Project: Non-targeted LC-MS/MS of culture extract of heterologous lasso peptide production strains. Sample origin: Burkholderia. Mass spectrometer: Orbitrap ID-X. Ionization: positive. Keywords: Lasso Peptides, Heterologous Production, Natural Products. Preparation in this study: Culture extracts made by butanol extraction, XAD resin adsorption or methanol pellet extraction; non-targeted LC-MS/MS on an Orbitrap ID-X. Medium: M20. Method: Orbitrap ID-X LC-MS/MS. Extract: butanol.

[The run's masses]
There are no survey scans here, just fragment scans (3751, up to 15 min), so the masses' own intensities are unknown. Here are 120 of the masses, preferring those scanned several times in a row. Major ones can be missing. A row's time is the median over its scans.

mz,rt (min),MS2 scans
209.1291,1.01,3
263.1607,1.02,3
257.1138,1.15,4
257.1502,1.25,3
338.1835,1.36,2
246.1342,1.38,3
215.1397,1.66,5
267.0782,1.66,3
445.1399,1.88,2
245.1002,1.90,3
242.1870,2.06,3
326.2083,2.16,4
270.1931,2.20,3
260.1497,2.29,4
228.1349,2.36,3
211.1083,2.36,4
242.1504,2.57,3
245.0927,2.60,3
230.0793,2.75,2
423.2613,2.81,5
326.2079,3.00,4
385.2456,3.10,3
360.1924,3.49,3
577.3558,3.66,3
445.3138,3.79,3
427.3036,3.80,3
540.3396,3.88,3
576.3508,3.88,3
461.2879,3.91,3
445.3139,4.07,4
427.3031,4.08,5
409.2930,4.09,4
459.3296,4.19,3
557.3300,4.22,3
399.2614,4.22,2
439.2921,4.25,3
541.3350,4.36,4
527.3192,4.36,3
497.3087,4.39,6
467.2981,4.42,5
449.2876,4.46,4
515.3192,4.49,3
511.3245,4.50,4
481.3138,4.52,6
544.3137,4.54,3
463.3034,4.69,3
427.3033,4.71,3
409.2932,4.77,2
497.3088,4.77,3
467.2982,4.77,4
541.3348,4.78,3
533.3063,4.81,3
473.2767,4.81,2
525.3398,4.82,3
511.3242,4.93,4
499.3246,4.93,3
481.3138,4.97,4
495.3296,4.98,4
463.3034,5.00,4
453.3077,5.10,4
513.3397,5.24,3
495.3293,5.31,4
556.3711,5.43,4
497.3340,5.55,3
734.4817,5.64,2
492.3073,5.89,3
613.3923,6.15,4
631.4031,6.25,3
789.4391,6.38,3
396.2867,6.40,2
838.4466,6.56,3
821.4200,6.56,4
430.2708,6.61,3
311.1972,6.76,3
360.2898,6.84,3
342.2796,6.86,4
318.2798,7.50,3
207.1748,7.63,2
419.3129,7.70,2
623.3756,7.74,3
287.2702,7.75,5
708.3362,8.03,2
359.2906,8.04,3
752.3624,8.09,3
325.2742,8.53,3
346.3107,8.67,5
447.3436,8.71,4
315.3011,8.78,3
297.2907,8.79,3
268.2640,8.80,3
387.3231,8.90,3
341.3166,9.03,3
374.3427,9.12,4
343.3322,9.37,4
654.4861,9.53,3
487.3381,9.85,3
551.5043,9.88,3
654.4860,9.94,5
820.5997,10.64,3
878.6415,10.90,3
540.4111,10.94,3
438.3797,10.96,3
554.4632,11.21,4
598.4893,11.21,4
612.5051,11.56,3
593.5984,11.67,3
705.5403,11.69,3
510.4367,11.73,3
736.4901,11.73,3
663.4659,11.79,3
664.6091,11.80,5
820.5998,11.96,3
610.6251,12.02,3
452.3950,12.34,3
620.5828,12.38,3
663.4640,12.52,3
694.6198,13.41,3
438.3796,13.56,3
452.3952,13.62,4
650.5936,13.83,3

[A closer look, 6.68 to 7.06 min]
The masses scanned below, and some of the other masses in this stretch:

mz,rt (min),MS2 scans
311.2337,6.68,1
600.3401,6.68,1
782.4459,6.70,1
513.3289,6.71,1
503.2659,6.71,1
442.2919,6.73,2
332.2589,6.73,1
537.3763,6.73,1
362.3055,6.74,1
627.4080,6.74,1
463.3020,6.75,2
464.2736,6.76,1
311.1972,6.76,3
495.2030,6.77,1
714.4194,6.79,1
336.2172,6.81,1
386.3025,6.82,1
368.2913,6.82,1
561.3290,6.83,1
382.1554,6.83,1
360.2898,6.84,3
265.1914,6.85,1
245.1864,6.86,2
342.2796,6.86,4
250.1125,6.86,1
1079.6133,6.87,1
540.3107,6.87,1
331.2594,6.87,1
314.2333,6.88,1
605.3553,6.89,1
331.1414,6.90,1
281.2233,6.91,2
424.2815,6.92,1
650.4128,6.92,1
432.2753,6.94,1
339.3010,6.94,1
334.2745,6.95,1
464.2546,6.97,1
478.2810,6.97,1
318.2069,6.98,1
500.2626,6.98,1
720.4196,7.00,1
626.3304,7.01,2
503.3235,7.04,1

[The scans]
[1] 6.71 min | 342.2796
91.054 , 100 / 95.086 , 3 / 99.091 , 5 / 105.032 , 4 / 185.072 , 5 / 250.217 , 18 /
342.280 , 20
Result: Tentative composition C23H36NO+. Confidence 0.83.
Ranked candidates for C23H35NO [M+H]+: 1-(8-benzyl-8-azabicyclo[3.2.1]octan-3-yl)nonan-1-one, CCCCCCCCC(=O)C1CC2CCC(C1)N2Cc1ccccc1 (26%); 1-(9-benzyl-9-azabicyclo[3.3.1]nonan-3-yl)octan-1-one, CCCCCCCC(=O)C1CC2CCCC(C1)N2Cc1ccccc1 (13%); none of these (61%)
Peaks: 91.054 = C7H7+; 250.217 = C16H28NO+ (C7H8 lost); 342.280 = C23H36NO+ (precursor)

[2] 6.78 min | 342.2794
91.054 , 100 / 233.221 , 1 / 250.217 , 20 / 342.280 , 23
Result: Likely formula C23H35NO ([M+H]+, ion C23H36NO+). Confidence 0.80.
Ranked candidates for C23H35NO [M+H]+: 1-(8-benzyl-8-azabicyclo[3.2.1]octan-3-yl)nonan-1-one, CCCCCCCCC(=O)C1CC2CCC(C1)N2Cc1ccccc1 (8%); 1-(9-benzyl-9-azabicyclo[3.3.1]nonan-3-yl)octan-1-one, CCCCCCCC(=O)C1CC2CCCC(C1)N2Cc1ccccc1 (7%); none of these (85%)
Peaks: 91.054 = C7H7+; 250.217 = C16H28NO+ (C7H8 lost); 342.280 = C23H36NO+ (precursor)

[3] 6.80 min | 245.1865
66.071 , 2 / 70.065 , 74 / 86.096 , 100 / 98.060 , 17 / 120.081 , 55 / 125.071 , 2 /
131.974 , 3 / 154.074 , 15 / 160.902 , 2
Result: Likely formula C12H24N2O3 ([M+H]+, ion C12H25N2O3+). Confidence 0.99.
Ranked candidates for C12H24N2O3 [M+H]+: Isoleucylisoleucine, CCC(C)C(N)C(=O)NC(C(=O)O)C(C)CC (8%); H-Leu-Ile-OH, CCC(C)C(NC(=O)C(N)CC(C)C)C(=O)O (6%); Leucylleucine, CC(C)CC(N)C(=O)NC(CC(C)C)C(=O)O (5%); H-Ile-Leu-OH, CCC(C)C(N)C(=O)NC(CC(C)C)C(=O)O (4%); none of these (77%)
Peaks: 70.065 = C4H8N+; 86.096 = C5H12N+; 98.060 = C5H8NO+; 120.081 = C8H10N+

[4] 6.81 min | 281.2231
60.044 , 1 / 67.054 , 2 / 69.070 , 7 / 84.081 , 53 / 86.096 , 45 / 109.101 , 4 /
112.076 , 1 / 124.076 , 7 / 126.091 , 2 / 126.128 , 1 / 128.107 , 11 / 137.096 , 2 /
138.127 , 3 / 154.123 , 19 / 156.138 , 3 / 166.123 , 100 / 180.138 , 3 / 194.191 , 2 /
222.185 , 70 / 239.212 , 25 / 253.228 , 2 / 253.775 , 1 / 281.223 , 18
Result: The ion is C16H29N2O2+. Confidence 0.99.
Peaks: 69.070 = C5H9+; 84.081 = C5H10N+; 86.096 = C5H12N+; 109.101 = C8H13+; 124.076 = C7H10NO+; 128.107 = C7H14NO+; 154.123 = C9H16NO+; 166.123 = C10H16NO+; 222.185 = C14H24NO+ (C2H5NO lost); 239.212 = C14H27N2O+ (C2H2O lost); 281.223 = C16H29N2O2+ (precursor)

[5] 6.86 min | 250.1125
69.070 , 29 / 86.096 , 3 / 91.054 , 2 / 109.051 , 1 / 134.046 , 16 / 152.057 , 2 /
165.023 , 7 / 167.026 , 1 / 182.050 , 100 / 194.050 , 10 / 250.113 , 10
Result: The ion is C11H16N5S+. Confidence 0.99.
Peaks: 69.070 = C5H9+; 134.046 = C5H4N5+; 165.023 = C6H5N4S+ (C5H11N lost); 182.050 = C6H8N5S+ (C5H8 lost); 194.050 = C7H8N5S+ (C4H8 lost); 250.113 = C11H16N5S+ (precursor)

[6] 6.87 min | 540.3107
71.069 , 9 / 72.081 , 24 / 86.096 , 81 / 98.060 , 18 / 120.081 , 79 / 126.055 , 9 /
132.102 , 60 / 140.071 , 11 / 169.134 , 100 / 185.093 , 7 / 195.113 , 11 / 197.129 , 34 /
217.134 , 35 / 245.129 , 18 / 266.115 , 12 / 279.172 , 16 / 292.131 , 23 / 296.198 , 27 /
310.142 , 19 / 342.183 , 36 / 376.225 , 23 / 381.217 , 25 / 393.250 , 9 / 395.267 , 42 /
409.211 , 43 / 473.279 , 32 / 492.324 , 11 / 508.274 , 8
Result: Low-mass fragments fit 169.134 C9H17N2O+, 140.071 C7H10NO2+, 132.102 C6H14NO2+, 120.081 C8H10N+, 98.060 C5H8NO+, 86.096 C5H12N+, 72.081 C4H10N+. Often a marker: 120.081 (phenylalanine immonium), 86.096 (leucine or isoleucine immonium); isomers are possible.

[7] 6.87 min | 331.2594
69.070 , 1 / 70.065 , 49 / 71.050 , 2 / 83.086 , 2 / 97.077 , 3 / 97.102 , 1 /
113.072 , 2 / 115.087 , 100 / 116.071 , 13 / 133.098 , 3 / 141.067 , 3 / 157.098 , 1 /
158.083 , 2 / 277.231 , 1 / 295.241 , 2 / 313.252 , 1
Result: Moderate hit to 3-hydroxylauroyl ornithine, C(C)CCCCCCCC(O)CC(=O)NC(CCCN)C(=O)O; C17H34N2O4 as [M+H]+. The formula is firmer than the structure. Chain, branch and double-bond positions are not determined.
Peaks: 69.070 = C5H9+; 70.065 = C4H8N+; 83.086 = C6H11+; 97.102 = C7H13+; 113.072 = C5H9N2O+; 115.087 = C5H11N2O+; 116.071 = C5H10NO2+; 133.098 = C5H13N2O2+

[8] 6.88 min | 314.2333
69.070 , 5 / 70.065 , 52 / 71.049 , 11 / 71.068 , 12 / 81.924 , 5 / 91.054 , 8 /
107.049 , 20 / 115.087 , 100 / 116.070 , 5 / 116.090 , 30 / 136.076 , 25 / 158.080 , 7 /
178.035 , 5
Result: The ion is C17H32NO4+. This ion alone may not settle the call. Much of the strong signal is not assigned to this ion.

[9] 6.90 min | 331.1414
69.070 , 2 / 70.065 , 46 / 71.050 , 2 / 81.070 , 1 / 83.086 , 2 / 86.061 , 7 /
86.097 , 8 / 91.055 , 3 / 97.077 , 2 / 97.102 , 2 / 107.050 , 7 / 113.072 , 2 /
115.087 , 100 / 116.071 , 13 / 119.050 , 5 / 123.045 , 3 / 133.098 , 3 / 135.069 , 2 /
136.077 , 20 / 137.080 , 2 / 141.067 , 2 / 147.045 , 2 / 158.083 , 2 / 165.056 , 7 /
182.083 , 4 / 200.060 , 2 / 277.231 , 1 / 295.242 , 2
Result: Low-mass fragments fit 116.071 C5H10NO2+, 115.087 C5H11N2O+, 107.050 C7H7O+, 86.097 C5H12N+, 86.061 C4H8NO+, 70.065 C4H8N+. Often a marker: 70.065 (proline immonium); isomers are possible.

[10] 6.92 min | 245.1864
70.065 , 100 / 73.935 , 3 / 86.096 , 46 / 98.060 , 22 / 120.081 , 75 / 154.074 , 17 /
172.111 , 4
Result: Likely formula C12H24N2O3 ([M+H]+, ion C12H25N2O3+). Confidence 0.98. Likely class: Carboxylic acids and derivatives.
Ranked candidates for C12H24N2O3 [M+H]+: Isoleucylisoleucine, CCC(C)C(N)C(=O)NC(C(=O)O)C(C)CC (8%); H-Leu-Ile-OH, CCC(C)C(NC(=O)C(N)CC(C)C)C(=O)O (6%); Leucylleucine, CC(C)CC(N)C(=O)NC(CC(C)C)C(=O)O (5%); H-Ile-Leu-OH, CCC(C)C(N)C(=O)NC(CC(C)C)C(=O)O (4%); none of these (77%)
Peaks: 70.065 = C4H8N+; 86.096 = C5H12N+; 98.060 = C5H8NO+; 120.081 = C8H10N+

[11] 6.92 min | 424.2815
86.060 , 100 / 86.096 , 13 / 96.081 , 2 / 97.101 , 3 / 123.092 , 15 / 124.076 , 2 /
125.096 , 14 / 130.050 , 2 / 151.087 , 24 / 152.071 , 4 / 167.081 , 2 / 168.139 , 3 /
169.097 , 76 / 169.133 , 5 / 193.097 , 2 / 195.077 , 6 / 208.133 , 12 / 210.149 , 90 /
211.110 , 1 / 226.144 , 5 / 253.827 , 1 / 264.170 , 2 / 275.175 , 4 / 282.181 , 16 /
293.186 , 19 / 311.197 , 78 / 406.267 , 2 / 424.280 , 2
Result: Tentative composition C22H38N3O5+. Confidence 0.81.
Peaks: 86.060 = C4H8NO+; 86.096 = C5H12N+; 123.092 = C7H11N2+; 125.096 = C8H13O+; 151.087 = C8H11N2O+; 152.071 = C8H10NO2+; 169.097 = C8H13N2O2+; 169.133 = C9H17N2O+; 195.077 = C9H11N2O3+; 208.133 = C12H18NO2+; 210.149 = C12H20NO2+; 226.144 = C12H20NO3+; 282.181 = C14H24N3O3+; 293.186 = C16H25N2O3+; 311.197 = C16H27N2O4+; 424.280 = C22H38N3O5+ (precursor)

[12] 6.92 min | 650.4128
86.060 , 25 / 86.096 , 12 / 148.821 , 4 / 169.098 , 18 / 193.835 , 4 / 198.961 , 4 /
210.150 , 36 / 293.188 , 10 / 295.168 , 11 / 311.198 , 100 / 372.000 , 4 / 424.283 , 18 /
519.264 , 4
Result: Low-mass fragments fit 86.096 C5H12N+, 86.060 C4H8NO+.

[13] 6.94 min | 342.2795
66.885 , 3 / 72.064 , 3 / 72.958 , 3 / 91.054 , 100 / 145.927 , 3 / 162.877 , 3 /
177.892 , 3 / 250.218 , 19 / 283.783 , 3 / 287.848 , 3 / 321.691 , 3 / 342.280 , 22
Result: The ion is C23H36NO+. Confidence 0.94.
Ranked candidates for C23H35NO [M+H]+: 1-(8-benzyl-8-azabicyclo[3.2.1]octan-3-yl)nonan-1-one, CCCCCCCCC(=O)C1CC2CCC(C1)N2Cc1ccccc1 (20%); 1-(9-benzyl-9-azabicyclo[3.3.1]nonan-3-yl)octan-1-one, CCCCCCCC(=O)C1CC2CCCC(C1)N2Cc1ccccc1 (12%); none of these (68%)
Peaks: 91.054 = C7H7+; 250.218 = C16H28NO+ (C7H8 lost); 342.280 = C23H36NO+ (precursor)

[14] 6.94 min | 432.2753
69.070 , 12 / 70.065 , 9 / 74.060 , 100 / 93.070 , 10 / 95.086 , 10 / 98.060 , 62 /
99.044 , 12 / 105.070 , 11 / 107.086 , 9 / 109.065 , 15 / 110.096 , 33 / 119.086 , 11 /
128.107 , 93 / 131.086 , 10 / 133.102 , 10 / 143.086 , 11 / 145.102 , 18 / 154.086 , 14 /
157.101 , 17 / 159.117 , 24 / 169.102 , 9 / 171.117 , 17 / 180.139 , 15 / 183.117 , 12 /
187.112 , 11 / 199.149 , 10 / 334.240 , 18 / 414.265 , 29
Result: The ion is C25H38NO5+. Confidence 0.99.
Peaks: 69.070 = C5H9+; 70.065 = C4H8N+; 74.060 = C3H8NO+; 93.070 = C7H9+; 95.086 = C7H11+; 98.060 = C5H8NO+; 99.044 = C5H7O2+; 105.070 = C8H9+; 107.086 = C8H11+; 109.065 = C7H9O+; 110.096 = C7H12N+; 119.086 = C9H11+; 128.107 = C7H14NO+; 131.086 = C10H11+; 133.102 = C10H13+; 143.086 = C11H11+; 145.102 = C11H13+; 154.086 = C8H12NO2+; 157.101 = C12H13+; 159.117 = C12H15+; 169.102 = C13H13+; 171.117 = C13H15+; 180.139 = C11H18NO+; 183.117 = C14H15+; 187.112 = C13H15O+; 199.149 = C15H19+; 414.265 = C25H36NO4+ (H2O lost)

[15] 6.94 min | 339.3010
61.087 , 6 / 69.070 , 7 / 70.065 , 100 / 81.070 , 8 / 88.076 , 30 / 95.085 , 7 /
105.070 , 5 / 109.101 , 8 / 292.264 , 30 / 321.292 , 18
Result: Tentative composition C20H39N2O2+. Confidence 0.84.
Peaks: 69.070 = C5H9+; 70.065 = C4H8N+; 81.070 = C6H9+; 88.076 = C4H10NO+; 95.085 = C7H11+; 105.070 = C8H9+; 109.101 = C8H13+; 292.264 = C19H34NO+ (CH5NO lost)

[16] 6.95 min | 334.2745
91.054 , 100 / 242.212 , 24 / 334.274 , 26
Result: Likely formula C21H36NO2 ([M]+, ion C21H36NO2+). Confidence 0.94.
Ranked candidates for C21H36NO2 [M]+: C[N+](C)(CCCCCCCCCCCC(=O)O)Cc1ccccc1 (in silico) (23%); none of these (77%)
Peaks: 91.054 = C7H7+; 242.212 = C14H28NO2+ (C7H8 lost); 334.274 = C21H36NO2+ (precursor)

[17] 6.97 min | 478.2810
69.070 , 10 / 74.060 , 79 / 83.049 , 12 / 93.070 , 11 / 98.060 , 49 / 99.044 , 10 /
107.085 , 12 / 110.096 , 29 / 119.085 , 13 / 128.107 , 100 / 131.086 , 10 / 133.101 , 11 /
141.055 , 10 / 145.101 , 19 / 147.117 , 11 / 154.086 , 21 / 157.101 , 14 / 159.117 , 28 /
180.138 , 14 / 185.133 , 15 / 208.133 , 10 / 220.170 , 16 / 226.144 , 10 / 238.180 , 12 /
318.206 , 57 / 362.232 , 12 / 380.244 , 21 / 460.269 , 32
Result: Likely formula C26H39NO7 ([M+H]+, ion C26H40NO7+). Confidence 0.71.
Peaks: 69.070 = C5H9+; 74.060 = C3H8NO+; 83.049 = C5H7O+; 93.070 = C7H9+; 98.060 = C5H8NO+; 99.044 = C5H7O2+; 107.085 = C8H11+; 110.096 = C7H12N+; 119.085 = C9H11+; 128.107 = C7H14NO+; 131.086 = C10H11+; 133.101 = C10H13+; 141.055 = C7H9O3+; 145.101 = C11H13+; 147.117 = C11H15+; 154.086 = C8H12NO2+; 157.101 = C12H13+; 159.117 = C12H15+; 180.138 = C11H18NO+; 185.133 = C14H17+; 208.133 = C12H18NO2+; 220.170 = C14H22NO+; 226.144 = C12H20NO3+; 238.180 = C14H24NO2+; 318.206 = C19H28NO3+; 362.232 = C21H32NO4+; 380.244 = C21H34NO5+ (C5H6O2 lost); 460.269 = C26H38NO6+ (H2O lost)

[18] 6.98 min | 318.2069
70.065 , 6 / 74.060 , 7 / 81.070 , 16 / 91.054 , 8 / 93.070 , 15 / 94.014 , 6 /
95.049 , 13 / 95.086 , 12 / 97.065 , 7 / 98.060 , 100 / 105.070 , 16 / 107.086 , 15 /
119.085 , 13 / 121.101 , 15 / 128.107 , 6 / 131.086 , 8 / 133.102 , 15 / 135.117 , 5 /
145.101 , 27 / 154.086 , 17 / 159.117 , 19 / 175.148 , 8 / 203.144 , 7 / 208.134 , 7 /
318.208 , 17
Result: The ion is C19H28NO3+. Confidence 0.99.
Peaks: 70.065 = C4H8N+; 74.060 = C3H8NO+; 81.070 = C6H9+; 91.054 = C7H7+; 93.070 = C7H9+; 95.049 = C6H7O+; 95.086 = C7H11+; 97.065 = C6H9O+; 98.060 = C5H8NO+; 105.070 = C8H9+; 107.086 = C8H11+; 119.085 = C9H11+; 121.101 = C9H13+; 128.107 = C7H14NO+; 131.086 = C10H11+; 133.102 = C10H13+; 135.117 = C10H15+; 145.101 = C11H13+; 154.086 = C8H12NO2+; 159.117 = C12H15+; 175.148 = C13H19+; 203.144 = C14H19O+; 208.134 = C12H18NO2+; 318.208 = C19H28NO3+ (precursor)

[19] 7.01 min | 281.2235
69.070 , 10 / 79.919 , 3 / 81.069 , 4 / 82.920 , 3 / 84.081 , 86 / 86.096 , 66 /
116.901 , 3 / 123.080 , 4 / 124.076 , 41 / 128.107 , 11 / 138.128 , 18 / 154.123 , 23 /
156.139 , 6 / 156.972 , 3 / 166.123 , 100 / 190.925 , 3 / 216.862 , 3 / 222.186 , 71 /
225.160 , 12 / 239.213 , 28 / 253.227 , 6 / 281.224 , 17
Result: The ion is C16H29N2O2+. Confidence 0.99.
Peaks: 69.070 = C5H9+; 81.069 = C6H9+; 84.081 = C5H10N+; 86.096 = C5H12N+; 123.080 = C8H11O+; 124.076 = C7H10NO+; 128.107 = C7H14NO+; 138.128 = C9H16N+; 154.123 = C9H16NO+; 156.139 = C9H18NO+; 166.123 = C10H16NO+; 222.186 = C14H24NO+ (C2H5NO lost); 225.160 = C12H21N2O2+ (C4H8 lost); 239.213 = C14H27N2O+ (C2H2O lost); 253.227 = C15H29N2O+ (CO lost); 281.224 = C16H29N2O2+ (precursor)

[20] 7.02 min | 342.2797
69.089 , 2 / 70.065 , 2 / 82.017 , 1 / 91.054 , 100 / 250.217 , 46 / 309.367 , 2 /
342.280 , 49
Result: The ion is C23H36NO+. Confidence 0.99.
Peaks: 91.054 = C7H7+; 250.217 = C16H28NO+ (C7H8 lost); 342.280 = C23H36NO+ (precursor)

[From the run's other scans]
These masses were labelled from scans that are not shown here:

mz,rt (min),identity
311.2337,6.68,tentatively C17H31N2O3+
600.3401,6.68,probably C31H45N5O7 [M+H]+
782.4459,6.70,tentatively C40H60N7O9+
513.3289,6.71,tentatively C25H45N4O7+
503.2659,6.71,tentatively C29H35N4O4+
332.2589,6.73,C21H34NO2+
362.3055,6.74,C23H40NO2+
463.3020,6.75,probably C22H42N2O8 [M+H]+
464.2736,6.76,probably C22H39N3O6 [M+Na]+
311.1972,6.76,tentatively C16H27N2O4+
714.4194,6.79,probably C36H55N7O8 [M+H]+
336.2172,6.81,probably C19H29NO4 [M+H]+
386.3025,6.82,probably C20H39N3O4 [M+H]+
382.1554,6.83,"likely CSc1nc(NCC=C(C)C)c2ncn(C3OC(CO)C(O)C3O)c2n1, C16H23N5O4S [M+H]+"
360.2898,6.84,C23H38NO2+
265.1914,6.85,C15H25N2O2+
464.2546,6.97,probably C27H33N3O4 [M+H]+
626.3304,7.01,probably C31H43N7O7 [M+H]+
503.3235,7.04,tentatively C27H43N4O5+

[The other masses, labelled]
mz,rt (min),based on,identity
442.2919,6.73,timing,probably [M+H]+ of the molecule that gives 464.2736 (C22H39N3O6)
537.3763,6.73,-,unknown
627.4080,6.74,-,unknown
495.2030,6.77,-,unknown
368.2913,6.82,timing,probably [M+H-H2O]+ of the molecule that gives 386.3025 (C20H39N3O4)
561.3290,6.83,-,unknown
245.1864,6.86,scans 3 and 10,probably C12H24N2O3 [M+H]+
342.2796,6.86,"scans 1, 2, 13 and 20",probably C23H35NO [M+H]+
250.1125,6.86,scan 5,C11H16N5S+
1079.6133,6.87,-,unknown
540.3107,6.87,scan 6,unknown
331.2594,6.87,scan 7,"tentatively 3-hydroxylauroyl ornithine or an isomer, C17H34N2O4 [M+H]+"
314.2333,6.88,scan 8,probably C17H32NO4+ (the spectrum may be mixed)
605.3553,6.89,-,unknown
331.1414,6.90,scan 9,unknown
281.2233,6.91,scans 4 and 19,C16H29N2O2+
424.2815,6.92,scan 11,tentatively C22H38N3O5+
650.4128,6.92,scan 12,unknown
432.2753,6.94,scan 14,C25H38NO5+
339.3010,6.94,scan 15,tentatively C20H39N2O2+
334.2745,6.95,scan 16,probably C21H36NO2 [M]+
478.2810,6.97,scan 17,probably C26H39NO7 [M+H]+
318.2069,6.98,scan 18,C19H28NO3+
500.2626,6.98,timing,probably [M+Na]+ of the molecule that gives 478.2810 (C26H39NO7)
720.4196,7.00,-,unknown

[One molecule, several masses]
- At 6.76 min, 2 masses probably come from one molecule, C22H39N3O6: 464.2736 [M+Na]+ and 442.2919 [M+H]+.
- At 6.82 min, 2 masses probably come from one molecule, C20H39N3O4: 386.3025 [M+H]+ and 368.2913 [M+H-H2O]+.
- At 6.97 min, 2 masses probably come from one molecule, C26H39NO7: 478.2810 [M+H]+ and 500.2626 [M+Na]+.